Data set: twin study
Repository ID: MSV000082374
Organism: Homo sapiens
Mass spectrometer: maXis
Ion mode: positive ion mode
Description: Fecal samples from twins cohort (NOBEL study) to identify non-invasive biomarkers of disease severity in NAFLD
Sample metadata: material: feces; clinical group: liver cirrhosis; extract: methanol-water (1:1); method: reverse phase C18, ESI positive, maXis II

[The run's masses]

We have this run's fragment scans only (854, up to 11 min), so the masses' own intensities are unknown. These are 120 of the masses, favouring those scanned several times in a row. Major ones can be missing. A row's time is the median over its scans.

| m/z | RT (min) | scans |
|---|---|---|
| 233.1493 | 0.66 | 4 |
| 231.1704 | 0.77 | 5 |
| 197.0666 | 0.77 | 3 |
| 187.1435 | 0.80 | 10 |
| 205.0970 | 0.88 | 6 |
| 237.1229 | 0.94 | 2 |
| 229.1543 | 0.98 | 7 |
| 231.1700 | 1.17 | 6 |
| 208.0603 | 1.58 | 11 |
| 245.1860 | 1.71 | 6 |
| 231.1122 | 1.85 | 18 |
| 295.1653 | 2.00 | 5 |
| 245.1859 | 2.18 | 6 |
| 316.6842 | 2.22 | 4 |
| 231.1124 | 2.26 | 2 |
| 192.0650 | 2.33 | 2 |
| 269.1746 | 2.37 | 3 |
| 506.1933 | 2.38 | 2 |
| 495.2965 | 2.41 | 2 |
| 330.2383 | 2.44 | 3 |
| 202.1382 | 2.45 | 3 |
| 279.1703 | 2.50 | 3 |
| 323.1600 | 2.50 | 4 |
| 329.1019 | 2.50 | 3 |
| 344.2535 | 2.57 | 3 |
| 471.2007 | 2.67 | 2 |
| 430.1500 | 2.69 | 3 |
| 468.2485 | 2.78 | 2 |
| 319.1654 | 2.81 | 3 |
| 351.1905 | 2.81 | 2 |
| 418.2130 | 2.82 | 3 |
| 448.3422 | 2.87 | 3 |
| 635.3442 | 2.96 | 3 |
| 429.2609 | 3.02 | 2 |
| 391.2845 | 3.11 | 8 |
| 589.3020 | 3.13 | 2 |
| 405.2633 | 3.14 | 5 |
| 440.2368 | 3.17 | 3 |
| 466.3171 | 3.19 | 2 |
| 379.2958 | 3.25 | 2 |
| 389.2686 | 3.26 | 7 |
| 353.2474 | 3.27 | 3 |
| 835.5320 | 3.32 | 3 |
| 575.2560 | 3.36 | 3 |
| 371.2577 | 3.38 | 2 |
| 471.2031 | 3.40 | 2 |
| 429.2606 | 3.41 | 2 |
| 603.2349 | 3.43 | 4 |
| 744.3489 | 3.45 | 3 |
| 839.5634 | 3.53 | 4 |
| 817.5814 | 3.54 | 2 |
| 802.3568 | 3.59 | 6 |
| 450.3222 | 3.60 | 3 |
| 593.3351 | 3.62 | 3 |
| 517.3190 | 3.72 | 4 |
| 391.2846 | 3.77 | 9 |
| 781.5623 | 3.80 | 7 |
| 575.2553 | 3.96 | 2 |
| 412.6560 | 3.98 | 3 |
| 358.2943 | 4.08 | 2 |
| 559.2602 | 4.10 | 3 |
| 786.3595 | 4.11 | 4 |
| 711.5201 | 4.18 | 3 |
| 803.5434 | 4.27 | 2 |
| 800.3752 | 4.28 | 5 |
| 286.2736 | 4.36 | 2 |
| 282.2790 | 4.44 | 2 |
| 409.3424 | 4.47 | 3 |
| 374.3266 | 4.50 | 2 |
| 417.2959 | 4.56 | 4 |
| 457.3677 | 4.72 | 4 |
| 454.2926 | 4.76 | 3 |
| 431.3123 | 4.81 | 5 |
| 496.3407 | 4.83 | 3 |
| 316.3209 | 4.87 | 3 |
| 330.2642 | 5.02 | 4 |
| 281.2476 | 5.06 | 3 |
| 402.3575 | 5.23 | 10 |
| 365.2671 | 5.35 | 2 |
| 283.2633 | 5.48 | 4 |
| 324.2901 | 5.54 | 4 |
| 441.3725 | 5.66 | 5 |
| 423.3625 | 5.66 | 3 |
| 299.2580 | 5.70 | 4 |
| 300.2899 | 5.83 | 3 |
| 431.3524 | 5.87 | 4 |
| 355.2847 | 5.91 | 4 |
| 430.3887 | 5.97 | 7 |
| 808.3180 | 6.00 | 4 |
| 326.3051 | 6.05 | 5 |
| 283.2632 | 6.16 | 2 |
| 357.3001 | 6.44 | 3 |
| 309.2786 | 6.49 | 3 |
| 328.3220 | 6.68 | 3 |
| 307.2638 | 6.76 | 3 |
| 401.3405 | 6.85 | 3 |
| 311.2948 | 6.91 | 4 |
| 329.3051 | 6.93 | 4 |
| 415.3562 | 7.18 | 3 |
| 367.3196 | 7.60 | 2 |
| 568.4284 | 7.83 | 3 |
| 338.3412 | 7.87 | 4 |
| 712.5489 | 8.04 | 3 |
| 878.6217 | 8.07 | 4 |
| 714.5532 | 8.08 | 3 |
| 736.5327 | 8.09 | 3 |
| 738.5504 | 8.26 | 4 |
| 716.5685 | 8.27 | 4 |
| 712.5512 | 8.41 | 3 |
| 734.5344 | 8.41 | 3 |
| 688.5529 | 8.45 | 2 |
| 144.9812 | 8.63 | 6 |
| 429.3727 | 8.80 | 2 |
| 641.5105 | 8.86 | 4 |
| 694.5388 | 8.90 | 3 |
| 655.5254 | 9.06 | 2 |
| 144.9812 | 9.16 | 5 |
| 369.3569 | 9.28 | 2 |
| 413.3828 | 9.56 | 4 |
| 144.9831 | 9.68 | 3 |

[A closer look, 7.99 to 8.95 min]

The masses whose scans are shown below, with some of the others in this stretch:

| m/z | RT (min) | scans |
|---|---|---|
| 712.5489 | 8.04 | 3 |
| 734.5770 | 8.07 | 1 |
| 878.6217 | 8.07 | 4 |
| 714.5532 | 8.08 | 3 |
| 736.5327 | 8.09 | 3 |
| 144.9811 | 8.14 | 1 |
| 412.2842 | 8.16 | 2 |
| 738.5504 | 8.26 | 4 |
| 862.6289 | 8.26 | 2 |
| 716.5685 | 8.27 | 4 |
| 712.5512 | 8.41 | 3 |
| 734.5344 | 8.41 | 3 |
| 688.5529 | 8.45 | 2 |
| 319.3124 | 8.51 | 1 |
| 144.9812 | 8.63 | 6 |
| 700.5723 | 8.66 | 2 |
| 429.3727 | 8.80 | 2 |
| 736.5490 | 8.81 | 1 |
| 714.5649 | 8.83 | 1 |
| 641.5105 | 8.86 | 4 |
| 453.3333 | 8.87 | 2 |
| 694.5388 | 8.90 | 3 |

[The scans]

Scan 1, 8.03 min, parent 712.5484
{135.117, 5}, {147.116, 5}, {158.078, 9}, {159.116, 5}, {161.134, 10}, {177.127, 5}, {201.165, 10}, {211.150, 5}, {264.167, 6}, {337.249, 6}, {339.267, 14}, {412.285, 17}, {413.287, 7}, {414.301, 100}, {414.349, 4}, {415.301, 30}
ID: The ion is C44H74NO6+. A better scan would help confirm this.

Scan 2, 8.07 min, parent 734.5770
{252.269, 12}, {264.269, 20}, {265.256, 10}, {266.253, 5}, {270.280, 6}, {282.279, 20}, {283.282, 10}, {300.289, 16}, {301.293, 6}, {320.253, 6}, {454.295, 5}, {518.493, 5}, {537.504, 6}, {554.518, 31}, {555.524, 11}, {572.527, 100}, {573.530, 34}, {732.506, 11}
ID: Ion formula probably C40H80NO10+. A better scan would help confirm this.

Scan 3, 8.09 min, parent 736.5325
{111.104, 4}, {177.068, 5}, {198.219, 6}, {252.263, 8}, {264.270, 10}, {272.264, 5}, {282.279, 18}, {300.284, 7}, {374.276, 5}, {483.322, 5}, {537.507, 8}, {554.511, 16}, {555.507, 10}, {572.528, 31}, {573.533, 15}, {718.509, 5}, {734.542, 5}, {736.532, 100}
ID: Ion formula probably C40H75NNaO9+.

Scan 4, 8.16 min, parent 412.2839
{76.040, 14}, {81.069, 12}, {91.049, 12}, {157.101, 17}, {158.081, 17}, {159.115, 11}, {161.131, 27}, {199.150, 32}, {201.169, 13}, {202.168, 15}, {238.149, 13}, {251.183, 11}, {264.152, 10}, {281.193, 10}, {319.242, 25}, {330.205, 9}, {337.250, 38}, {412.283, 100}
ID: C26H38NO3+; most likely C26H37NO3 as [M+H]+. No structure assigned.

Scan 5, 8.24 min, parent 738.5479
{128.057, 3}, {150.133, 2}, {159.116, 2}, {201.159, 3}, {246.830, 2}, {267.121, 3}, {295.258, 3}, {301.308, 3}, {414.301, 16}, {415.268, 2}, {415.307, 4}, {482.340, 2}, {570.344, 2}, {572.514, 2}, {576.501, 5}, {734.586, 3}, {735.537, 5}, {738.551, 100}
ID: Small ions: 159.116 C12H15+.

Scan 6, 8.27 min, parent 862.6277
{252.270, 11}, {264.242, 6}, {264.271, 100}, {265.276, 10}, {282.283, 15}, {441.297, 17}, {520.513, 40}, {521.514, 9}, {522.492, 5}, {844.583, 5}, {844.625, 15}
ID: The ion is C46H88NO13+. A better scan would help confirm this.

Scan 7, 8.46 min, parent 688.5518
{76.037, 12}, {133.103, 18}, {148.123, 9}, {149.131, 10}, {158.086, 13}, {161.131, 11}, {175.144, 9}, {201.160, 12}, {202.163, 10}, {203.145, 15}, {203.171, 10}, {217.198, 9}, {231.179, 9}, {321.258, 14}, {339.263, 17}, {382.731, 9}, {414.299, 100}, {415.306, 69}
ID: Ion formula probably C42H74NO6+. Confidence 0.53.
Peak formulas, by exact mass:
415.306: C26H41NO3+•
414.299: C26H40NO3+
161.131: C12H17+
149.131: C11H17+

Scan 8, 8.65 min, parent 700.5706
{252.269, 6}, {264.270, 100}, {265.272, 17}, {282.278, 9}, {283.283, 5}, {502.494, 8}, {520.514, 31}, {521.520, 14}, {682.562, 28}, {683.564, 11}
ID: Ion formula probably C40H78NO8+. This ion alone may not settle the call.

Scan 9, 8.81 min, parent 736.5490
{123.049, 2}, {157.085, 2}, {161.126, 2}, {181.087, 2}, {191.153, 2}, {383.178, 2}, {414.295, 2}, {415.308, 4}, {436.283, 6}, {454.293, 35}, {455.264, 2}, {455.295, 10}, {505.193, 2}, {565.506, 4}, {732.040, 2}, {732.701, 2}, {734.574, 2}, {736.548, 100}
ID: Ion formula probably C46H74NO6+. A better scan would help confirm this. Confidence 0.77.
Peak formulas, by exact mass:
736.548: precursor
454.293: C28H40NO4+
436.283: C28H38NO3+
157.085: C8H13O3+

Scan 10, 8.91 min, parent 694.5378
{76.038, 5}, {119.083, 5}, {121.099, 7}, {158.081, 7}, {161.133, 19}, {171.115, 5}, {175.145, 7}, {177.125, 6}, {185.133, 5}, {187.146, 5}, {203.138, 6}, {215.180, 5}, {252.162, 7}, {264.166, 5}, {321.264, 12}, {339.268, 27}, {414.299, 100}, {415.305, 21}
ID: Ion formula probably C44H72NO5+. A better scan would help confirm this. Confidence 0.81.
Peak formulas, by exact mass:
415.305: C26H41NO3+•
414.299: C26H40NO3+
339.268: C24H35O+
321.264: C20H35NO2+•
161.133: C12H17+
158.081: C7H12NO3+

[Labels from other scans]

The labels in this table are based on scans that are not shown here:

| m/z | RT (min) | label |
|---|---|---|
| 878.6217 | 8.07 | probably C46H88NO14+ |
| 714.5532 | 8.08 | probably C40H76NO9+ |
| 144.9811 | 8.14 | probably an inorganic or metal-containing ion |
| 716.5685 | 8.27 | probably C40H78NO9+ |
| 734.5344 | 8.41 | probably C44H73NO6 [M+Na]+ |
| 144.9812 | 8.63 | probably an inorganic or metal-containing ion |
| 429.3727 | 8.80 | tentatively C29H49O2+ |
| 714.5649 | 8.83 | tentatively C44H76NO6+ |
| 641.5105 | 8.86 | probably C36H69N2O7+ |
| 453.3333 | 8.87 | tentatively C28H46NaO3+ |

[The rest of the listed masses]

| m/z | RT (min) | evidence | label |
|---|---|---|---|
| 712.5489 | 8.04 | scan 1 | probably C44H74NO6+ |
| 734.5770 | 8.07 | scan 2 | tentatively C40H80NO10+ |
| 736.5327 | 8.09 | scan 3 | tentatively C40H75NNaO9+ |
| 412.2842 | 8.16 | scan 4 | probably C26H37NO3 [M+H]+ |
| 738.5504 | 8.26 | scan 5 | no label |
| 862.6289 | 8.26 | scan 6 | probably C46H88NO13+ |
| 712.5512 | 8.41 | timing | probably [M+H]+ of the molecule that gives 734.5344 (C44H73NO6) |
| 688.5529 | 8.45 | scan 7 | tentatively C42H74NO6+ |
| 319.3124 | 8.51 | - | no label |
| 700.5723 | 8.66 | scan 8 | tentatively C40H78NO8+ |
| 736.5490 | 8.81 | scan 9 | tentatively C46H74NO6+ |
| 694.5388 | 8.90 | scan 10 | tentatively C44H72NO5+ |

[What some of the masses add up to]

- At 8.41 min, 2 masses probably come from one molecule, C44H73NO6: 734.5344 [M+Na]+ and 712.5512 [M+H]+.